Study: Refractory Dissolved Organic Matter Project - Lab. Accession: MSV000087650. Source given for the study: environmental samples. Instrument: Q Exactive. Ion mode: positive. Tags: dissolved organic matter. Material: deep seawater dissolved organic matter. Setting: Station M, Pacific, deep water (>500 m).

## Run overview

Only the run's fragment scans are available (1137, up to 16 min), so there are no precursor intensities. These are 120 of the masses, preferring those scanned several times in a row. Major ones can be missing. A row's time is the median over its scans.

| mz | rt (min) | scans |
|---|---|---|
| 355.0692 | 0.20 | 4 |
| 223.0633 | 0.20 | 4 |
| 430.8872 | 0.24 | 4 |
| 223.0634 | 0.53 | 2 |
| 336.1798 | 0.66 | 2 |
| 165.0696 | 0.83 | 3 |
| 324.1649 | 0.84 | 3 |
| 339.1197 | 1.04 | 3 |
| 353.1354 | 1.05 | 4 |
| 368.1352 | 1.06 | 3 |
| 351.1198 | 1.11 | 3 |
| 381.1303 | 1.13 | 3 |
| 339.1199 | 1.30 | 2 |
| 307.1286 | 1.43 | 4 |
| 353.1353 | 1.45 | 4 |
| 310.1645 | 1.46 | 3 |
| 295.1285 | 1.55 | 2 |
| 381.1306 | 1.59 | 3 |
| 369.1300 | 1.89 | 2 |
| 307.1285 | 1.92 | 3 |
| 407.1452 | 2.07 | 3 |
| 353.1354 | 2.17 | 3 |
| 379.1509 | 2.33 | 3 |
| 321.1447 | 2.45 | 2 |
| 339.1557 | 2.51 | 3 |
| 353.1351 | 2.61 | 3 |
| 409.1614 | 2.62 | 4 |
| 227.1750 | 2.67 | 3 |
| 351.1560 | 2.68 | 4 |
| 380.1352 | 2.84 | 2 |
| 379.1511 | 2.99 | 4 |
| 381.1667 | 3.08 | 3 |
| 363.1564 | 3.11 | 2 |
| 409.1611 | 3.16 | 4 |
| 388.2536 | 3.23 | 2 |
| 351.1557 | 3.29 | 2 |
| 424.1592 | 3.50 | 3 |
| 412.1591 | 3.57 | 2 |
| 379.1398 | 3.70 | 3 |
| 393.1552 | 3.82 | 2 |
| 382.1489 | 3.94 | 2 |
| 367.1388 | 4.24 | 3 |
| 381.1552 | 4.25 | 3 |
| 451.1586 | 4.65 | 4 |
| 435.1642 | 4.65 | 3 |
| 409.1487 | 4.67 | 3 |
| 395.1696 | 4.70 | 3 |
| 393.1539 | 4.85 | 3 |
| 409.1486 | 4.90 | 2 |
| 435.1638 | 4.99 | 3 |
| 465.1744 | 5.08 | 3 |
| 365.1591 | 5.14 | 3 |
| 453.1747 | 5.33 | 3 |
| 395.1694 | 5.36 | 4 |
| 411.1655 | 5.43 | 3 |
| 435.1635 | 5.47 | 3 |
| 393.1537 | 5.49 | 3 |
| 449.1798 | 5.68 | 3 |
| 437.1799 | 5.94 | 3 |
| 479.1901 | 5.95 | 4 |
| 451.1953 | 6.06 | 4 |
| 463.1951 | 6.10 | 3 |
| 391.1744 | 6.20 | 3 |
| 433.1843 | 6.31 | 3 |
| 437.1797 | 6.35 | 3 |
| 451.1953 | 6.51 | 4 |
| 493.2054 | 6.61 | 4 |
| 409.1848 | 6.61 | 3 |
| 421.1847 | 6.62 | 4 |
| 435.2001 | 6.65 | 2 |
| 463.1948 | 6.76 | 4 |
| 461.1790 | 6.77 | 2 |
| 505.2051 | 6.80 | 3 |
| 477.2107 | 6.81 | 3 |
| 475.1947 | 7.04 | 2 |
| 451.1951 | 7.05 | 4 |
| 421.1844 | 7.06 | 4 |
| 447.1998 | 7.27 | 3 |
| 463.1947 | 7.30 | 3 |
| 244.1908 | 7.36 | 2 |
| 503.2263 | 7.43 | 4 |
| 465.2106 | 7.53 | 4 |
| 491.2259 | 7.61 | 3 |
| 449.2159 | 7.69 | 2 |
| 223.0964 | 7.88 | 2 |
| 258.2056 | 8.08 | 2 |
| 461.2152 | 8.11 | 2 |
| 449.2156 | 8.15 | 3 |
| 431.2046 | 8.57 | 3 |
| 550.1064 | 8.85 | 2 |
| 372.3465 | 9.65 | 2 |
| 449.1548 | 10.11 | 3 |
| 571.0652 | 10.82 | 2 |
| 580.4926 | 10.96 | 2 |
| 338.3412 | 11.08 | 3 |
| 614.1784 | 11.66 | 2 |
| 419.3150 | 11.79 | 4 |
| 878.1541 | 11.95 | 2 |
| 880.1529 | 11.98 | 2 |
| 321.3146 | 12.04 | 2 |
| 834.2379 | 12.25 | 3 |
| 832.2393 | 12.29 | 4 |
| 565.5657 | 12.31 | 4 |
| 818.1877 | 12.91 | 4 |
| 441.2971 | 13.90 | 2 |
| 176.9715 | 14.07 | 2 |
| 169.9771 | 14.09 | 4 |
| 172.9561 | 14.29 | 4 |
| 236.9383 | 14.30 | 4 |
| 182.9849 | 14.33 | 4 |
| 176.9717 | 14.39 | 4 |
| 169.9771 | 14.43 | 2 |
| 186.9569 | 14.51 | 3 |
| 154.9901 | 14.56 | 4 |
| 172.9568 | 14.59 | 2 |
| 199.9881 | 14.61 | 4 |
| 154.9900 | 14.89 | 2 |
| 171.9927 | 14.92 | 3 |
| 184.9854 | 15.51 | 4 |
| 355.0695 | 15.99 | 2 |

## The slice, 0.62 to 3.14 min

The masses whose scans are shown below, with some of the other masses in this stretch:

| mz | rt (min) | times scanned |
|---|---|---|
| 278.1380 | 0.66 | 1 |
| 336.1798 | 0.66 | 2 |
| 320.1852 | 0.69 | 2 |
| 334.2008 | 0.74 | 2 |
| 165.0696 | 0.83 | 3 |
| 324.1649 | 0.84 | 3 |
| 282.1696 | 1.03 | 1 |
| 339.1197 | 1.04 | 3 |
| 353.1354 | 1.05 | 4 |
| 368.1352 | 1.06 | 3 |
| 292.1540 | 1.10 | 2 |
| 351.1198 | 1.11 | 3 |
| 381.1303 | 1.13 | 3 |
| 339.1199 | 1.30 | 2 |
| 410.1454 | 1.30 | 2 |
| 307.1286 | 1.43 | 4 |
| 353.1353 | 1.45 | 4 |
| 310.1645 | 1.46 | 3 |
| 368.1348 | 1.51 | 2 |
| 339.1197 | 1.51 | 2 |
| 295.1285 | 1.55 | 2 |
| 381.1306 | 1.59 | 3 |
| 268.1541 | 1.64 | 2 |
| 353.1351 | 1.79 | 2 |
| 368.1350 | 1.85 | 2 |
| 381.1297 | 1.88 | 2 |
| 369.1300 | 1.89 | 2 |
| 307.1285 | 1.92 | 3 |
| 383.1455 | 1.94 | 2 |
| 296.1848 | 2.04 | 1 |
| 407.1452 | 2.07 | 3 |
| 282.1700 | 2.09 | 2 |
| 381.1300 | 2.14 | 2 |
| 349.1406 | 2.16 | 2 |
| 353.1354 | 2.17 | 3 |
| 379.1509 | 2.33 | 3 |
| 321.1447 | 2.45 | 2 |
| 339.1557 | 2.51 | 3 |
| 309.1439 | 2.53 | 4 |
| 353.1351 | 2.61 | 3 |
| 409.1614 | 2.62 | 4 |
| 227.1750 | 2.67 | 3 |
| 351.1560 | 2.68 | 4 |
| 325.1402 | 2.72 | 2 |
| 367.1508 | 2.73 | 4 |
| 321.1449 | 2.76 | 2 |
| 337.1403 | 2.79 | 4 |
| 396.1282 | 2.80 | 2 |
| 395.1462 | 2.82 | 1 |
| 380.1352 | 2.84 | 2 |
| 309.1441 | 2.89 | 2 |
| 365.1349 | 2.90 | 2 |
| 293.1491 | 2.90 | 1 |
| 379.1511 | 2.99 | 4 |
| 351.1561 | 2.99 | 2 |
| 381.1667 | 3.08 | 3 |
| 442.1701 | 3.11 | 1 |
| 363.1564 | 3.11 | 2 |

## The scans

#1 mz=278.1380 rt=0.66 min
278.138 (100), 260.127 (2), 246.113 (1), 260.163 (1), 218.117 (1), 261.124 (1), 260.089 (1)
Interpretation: Best ion formula, uncertain: C15H20NO4+. A better scan would help confirm this.

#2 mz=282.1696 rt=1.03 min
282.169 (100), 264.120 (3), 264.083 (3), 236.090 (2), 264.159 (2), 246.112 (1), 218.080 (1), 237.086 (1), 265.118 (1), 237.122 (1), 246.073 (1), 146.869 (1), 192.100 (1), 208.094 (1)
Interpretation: Best ion formula, uncertain: C15H24NO4+.

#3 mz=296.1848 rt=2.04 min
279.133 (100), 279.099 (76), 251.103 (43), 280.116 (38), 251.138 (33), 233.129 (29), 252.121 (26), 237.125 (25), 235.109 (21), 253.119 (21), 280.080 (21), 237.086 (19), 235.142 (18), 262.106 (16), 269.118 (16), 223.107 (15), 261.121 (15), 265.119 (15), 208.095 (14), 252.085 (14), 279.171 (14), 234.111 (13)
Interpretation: Best ion formula, uncertain: C16H26NO4+. Some main peaks are unassigned, so the spectrum may be mixed.

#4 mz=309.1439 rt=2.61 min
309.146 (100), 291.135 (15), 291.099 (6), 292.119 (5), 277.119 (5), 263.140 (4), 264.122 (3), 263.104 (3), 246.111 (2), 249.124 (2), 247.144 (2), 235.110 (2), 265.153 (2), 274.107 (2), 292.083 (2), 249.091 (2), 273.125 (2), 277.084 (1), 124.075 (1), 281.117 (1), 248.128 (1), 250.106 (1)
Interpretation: Mass differences fit H2O + NH3 to 274.107, CO2 to 265.153, CH3NO to 264.122. Small ions: 124.075 C7H10NO+. Formula: undetermined. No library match.

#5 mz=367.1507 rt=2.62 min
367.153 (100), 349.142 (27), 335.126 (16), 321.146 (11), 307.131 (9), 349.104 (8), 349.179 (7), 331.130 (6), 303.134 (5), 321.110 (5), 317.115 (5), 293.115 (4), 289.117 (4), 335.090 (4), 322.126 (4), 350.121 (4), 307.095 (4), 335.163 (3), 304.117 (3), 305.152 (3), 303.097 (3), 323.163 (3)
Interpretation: Mass differences fit 2 H2O to 331.130, CH2O2 + H2O to 303.134. Formula: undetermined. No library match.

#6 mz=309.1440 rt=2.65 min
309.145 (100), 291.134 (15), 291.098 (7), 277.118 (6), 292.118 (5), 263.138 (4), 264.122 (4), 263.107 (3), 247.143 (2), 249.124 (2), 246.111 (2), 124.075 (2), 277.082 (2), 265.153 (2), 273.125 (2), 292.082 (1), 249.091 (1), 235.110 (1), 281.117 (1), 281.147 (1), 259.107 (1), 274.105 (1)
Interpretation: Mass differences fit NH3 to 292.118, H2O to 291.134, CH4O to 277.118, CH2O2 to 263.138. Small ions: 124.075 C7H10NO+. Formula: undetermined. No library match.

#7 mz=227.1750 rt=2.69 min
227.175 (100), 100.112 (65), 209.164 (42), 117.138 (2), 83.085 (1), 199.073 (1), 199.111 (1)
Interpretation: [M+H]+ of C12H22N2O2; best candidate, uncertain: 1,8-diazacyclotetradecane-2,7-dione, O=C1CCCCC(=O)NCCCCCCN1.
Peak assignments: m/z 227.175 C12H23N2O2+ precursor; m/z 209.164 C12H21N2O+ (H2O lost); m/z 100.112 C6H14N+ (C6H9NO2 lost)
Candidates for C12H22N2O2 [M+H]+, with the chance of each: 64% 1,8-diazacyclotetradecane-2,7-dione, O=C1CCCCC(=O)NCCCCCCN1; 36% something else

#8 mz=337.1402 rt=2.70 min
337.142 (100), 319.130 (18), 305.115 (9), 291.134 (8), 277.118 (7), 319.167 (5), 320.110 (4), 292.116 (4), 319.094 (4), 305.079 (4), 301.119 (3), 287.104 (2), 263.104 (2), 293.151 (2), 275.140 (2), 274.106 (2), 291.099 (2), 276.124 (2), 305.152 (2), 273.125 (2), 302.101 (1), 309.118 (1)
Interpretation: Mass differences fit 2 H2O to 301.119, CO2 to 293.151, CH2O2 to 291.134, C2H4O2 to 277.118. Formula: undetermined. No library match.

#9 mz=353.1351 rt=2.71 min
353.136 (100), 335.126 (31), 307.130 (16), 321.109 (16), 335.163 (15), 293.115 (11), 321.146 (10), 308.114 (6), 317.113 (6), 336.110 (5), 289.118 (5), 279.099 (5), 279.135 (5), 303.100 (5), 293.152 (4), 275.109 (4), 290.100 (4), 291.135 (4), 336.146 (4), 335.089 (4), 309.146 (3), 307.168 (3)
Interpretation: Mass differences fit CH4O to 321.109, CH3NO to 308.114, CH2O2 to 307.130, C2H4O2 to 293.115. Formula: undetermined. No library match.

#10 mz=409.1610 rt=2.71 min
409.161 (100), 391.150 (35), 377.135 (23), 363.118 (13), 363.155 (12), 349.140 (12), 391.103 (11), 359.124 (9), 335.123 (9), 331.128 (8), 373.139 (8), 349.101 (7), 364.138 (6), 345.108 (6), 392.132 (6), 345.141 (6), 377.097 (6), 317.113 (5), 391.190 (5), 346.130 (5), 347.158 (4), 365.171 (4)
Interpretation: Mass differences fit H2O to 391.150, CH4O to 377.135, CH2O2 to 363.155, C2H6O to 363.118. Formula: undetermined. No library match.

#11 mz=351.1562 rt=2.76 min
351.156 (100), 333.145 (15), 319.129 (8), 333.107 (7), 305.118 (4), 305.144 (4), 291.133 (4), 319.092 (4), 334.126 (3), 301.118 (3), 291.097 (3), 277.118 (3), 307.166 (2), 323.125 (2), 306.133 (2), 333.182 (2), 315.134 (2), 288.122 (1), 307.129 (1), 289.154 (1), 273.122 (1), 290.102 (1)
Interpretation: Mass differences fit H2O to 333.145, C2H4 to 323.125, CH4O to 319.129, CO2 to 307.166. Formula: undetermined. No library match.

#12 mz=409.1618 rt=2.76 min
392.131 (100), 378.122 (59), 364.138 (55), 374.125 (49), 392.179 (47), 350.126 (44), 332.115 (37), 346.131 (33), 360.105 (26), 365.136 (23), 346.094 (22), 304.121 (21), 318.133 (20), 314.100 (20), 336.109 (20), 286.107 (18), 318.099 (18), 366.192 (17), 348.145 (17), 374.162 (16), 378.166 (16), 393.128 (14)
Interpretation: Mass differences fit H2O + NH3 to 374.125, C3H9NO2 to 318.099. Formula: undetermined. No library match.

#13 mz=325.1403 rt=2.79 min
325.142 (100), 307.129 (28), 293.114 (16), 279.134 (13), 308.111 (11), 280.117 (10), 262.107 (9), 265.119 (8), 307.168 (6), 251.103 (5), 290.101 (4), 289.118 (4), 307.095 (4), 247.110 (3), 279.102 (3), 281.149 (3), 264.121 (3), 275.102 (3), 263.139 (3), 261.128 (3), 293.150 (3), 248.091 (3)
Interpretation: Mass differences fit H2O to 307.129, CH4O to 293.114, CH2O2 to 279.134, C2H4O2 to 265.119. Formula candidates: C18H22NaO4+, score 0.11. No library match.

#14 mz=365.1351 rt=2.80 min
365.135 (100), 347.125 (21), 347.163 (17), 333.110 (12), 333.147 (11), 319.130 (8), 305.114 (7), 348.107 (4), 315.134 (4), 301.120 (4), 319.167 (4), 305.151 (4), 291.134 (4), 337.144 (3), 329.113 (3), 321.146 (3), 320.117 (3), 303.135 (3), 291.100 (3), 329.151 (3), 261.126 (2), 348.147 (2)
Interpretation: Best ion formula, uncertain: C20H22NaO5+.

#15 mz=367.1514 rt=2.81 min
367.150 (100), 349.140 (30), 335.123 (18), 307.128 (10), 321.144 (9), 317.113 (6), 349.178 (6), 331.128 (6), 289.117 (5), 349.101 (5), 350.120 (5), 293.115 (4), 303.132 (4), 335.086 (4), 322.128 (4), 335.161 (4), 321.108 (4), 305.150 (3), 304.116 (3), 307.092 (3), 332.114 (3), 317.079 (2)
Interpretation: Best ion formula, uncertain: C20H24NaO5+. A better scan would help confirm this.
Peak assignments: m/z 367.150 C20H24NaO5+ precursor; m/z 349.140 C20H22NaO4+ (H2O lost); m/z 335.123 C19H20NaO4+ (CH4O lost); m/z 321.144 C19H22NaO3+ (CH2O2 lost); m/z 321.108 C18H18NaO4+ (C2H6O lost); m/z 307.128 C18H20NaO3+ (C2H4O2 lost); m/z 307.092 C17H16NaO4+ (C3H8O lost); m/z 305.150 C19H22NaO2+ (CH2O3 lost); m/z 293.115 C19H17O3+

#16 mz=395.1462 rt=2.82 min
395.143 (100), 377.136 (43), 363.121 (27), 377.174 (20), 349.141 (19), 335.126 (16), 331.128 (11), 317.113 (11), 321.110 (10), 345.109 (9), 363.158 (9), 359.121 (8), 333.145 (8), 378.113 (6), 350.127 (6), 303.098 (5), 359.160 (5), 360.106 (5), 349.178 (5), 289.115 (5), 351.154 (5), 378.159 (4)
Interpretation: Best ion formula, uncertain: C21H24NaO6+. A better scan would help confirm this.
Peak assignments: m/z 395.143 C21H24NaO6+ precursor; m/z 377.136 C21H22NaO5+ (H2O lost); m/z 349.141 C20H22NaO4+ (CH2O2 lost); m/z 335.126 C21H19O4+; m/z 333.145 C20H22NaO3+ (CH2O3 lost); m/z 331.128 C20H20NaO3+ (CH2O2 + H2O lost); m/z 317.113 C19H18NaO3+ (C2H6O3 lost); m/z 303.098 C18H16NaO3+ (C3H8O3 lost)

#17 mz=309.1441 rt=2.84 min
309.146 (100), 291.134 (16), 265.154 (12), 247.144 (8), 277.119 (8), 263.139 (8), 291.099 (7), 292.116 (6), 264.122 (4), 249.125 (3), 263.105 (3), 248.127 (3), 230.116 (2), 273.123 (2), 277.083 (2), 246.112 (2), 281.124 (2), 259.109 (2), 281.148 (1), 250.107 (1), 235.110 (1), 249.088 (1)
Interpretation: Mass differences fit NH3 to 292.116, CH4O to 277.119, CO2 to 265.154, CH2O2 to 263.139. Formula: undetermined. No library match.

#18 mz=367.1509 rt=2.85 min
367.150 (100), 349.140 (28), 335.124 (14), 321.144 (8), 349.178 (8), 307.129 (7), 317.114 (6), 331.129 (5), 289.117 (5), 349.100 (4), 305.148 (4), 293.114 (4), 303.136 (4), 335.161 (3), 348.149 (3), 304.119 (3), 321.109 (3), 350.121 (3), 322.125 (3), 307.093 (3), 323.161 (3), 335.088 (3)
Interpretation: Best ion formula, uncertain: C20H24NaO5+. A better scan would help confirm this.
Peak assignments: m/z 367.150 C20H24NaO5+ precursor; m/z 349.140 C20H22NaO4+ (H2O lost); m/z 335.124 C19H20NaO4+ (CH4O lost); m/z 323.161 C19H24NaO3+ (CO2 lost); m/z 321.144 C19H22NaO3+ (CH2O2 lost); m/z 321.109 C18H18NaO4+ (C2H6O lost); m/z 307.129 C18H20NaO3+ (C2H4O2 lost); m/z 307.093 C17H16NaO4+ (C3H8O lost); m/z 293.114 C17H18NaO3+ (C3H6O2 lost)

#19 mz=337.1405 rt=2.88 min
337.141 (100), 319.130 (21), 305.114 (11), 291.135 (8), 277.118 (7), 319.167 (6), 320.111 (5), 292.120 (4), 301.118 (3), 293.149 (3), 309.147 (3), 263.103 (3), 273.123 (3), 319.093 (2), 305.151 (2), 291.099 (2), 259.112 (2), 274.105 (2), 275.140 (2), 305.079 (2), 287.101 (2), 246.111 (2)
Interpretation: Best ion formula, uncertain: C16H26KO5+. This ion alone may not settle the call.
Peak assignments: m/z 337.141 C16H26KO5+ precursor; m/z 319.130 C16H24KO4+ (H2O lost); m/z 305.114 C15H22KO4+ (CH4O lost); m/z 301.118 C16H22KO3+ (2 H2O lost); m/z 293.149 C15H26KO3+ (CO2 lost); m/z 291.135 C15H24KO3+ (CH2O2 lost); m/z 291.099 C14H20KO4+ (C2H6O lost); m/z 277.118 C14H22KO3+ (C2H4O2 lost); m/z 275.140 C15H24KO2+ (CH2O3 lost); m/z 263.103 C13H20KO3+ (C3H6O2 lost)

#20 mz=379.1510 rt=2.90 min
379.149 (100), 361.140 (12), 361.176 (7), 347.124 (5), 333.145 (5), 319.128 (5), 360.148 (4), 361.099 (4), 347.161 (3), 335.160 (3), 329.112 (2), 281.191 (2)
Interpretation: Ion C21H24NaO5+, likely [M+Na]+ of C21H24O5; structure open.
Peak assignments: m/z 379.149 C21H24NaO5+ precursor; m/z 361.140 C21H22NaO4+ (H2O lost); m/z 347.124 C20H20NaO4+ (CH4O lost); m/z 335.160 C20H24NaO3+ (CO2 lost); m/z 333.145 C20H22NaO3+ (CH2O2 lost); m/z 319.128 C19H20NaO3+ (C2H4O2 lost)

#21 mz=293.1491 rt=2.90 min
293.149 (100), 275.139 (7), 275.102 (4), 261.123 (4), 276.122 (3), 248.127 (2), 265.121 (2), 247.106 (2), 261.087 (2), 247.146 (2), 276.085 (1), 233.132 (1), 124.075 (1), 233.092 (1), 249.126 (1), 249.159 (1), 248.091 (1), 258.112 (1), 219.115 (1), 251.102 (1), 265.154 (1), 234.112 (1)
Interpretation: Ion C15H21N2O4+, likely [M+H]+ of C15H20N2O4; structure open.
Peak assignments: m/z 293.149 C15H21N2O4+ precursor; m/z 276.122 C15H18NO4+ (NH3 lost); m/z 275.139 C15H19N2O3+ (H2O lost); m/z 265.154 C14H21N2O3+ (CO lost); m/z 261.123 C14H17N2O3+ (CH4O lost); m/z 258.112 C15H16NO3+ (H2O + NH3 lost); m/z 251.102 C12H15N2O4+ (C3H6 lost); m/z 249.159 C14H21N2O2+ (CO2 lost); m/z 248.127 C14H18NO3+ (CH3NO lost); m/z 248.091 C13H14NO4+ (C2H7N lost); m/z 247.106 C13H15N2O3+ (C2H6O lost); m/z 234.112 C13H16NO3+ (C2H5NO lost); m/z 233.092 C12H13N2O3+ (C3H8O lost); m/z 124.075 C7H10NO+ (C8H11NO3 lost)
Candidates for C15H20N2O4 [M+H]+, with the chance of each: 11% Bripiodionen, CC(C)C1OC(=C2C(=O)C(CC(N)=O)N=C2O)C=CC1C; 9% Epiderstatin, CC1CC(C)C(O)=NC1=CC(=O)CC1CC(=O)N=C(O)C1; 80% something else

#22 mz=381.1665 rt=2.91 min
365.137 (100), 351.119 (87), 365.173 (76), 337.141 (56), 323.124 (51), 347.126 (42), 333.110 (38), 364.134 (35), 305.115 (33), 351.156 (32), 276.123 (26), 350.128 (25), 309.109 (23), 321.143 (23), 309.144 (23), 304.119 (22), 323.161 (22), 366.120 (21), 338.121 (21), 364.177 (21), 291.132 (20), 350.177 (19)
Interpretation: Best ion formula, uncertain: C19H21N6O3+.

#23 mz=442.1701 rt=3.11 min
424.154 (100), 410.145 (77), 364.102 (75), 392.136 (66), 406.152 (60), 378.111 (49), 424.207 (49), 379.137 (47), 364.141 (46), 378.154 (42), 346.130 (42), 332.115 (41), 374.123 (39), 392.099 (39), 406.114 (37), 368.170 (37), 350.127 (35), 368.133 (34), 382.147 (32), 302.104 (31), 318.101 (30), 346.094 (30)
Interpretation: Mass differences fit C2H4O2 to 382.147, CH2O2 + H2O to 378.154, C2H2O3 to 368.170. Formula: undetermined. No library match.

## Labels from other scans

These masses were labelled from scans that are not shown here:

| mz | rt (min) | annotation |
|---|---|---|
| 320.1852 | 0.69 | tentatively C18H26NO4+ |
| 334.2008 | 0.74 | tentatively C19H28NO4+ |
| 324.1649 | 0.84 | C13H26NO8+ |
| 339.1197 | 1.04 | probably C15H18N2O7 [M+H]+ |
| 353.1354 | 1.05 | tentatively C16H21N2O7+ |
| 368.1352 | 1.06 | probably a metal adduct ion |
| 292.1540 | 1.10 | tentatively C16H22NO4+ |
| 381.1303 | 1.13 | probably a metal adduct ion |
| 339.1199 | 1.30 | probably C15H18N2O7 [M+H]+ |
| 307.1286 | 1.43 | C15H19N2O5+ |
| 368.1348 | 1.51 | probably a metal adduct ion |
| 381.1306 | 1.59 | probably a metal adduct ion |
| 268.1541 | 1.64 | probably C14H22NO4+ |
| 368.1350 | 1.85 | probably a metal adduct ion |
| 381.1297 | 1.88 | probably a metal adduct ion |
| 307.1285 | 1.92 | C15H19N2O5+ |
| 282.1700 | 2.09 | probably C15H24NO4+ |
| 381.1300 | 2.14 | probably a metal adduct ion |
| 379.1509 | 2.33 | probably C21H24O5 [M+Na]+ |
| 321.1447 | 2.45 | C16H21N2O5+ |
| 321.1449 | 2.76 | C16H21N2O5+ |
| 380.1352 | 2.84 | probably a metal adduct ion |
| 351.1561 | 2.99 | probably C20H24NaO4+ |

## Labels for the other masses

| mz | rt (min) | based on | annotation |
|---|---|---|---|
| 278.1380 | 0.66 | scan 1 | tentatively C15H20NO4+ |
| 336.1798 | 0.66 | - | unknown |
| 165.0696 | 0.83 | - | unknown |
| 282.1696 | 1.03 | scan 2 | tentatively C15H24NO4+ |
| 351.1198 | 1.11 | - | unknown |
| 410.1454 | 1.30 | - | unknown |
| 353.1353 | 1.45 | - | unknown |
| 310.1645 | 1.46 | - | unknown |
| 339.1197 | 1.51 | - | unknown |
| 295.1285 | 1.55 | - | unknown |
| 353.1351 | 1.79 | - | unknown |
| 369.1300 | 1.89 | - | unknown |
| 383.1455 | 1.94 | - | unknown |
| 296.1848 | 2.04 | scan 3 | tentatively C16H26NO4+ (the spectrum may be mixed) |
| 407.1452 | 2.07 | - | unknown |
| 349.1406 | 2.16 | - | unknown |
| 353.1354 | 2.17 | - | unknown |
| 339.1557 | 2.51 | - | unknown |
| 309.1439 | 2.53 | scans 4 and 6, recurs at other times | unknown (perhaps background, or a peak's tail) |
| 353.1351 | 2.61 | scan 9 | unknown |
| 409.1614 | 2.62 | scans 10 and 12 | unknown |
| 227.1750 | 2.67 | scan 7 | tentatively 1,8-diazacyclotetradecane-2,7-dione, C12H22N2O2 [M+H]+, usually a lab contaminant |
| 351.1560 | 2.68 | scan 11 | unknown |
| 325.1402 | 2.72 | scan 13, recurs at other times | unknown (perhaps background, or a peak's tail) |
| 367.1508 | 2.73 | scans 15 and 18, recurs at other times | tentatively C20H24NaO5+ (perhaps background, or a peak's tail) |
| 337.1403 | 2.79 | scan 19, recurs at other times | tentatively C16H26KO5+ (perhaps background, or a peak's tail) |
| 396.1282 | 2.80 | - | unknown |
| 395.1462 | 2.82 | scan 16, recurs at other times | tentatively C21H24NaO6+ (perhaps background, or a peak's tail) |
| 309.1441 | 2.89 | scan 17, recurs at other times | unknown (perhaps background, or a peak's tail) |
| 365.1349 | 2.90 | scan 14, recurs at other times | tentatively C20H22NaO5+ (perhaps background, or a peak's tail) |
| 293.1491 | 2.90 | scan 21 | probably C15H20N2O4 [M+H]+ |
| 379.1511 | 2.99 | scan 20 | probably C21H24O5 [M+Na]+ |
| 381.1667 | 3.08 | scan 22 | tentatively C19H21N6O3+ |
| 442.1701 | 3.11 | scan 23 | unknown |
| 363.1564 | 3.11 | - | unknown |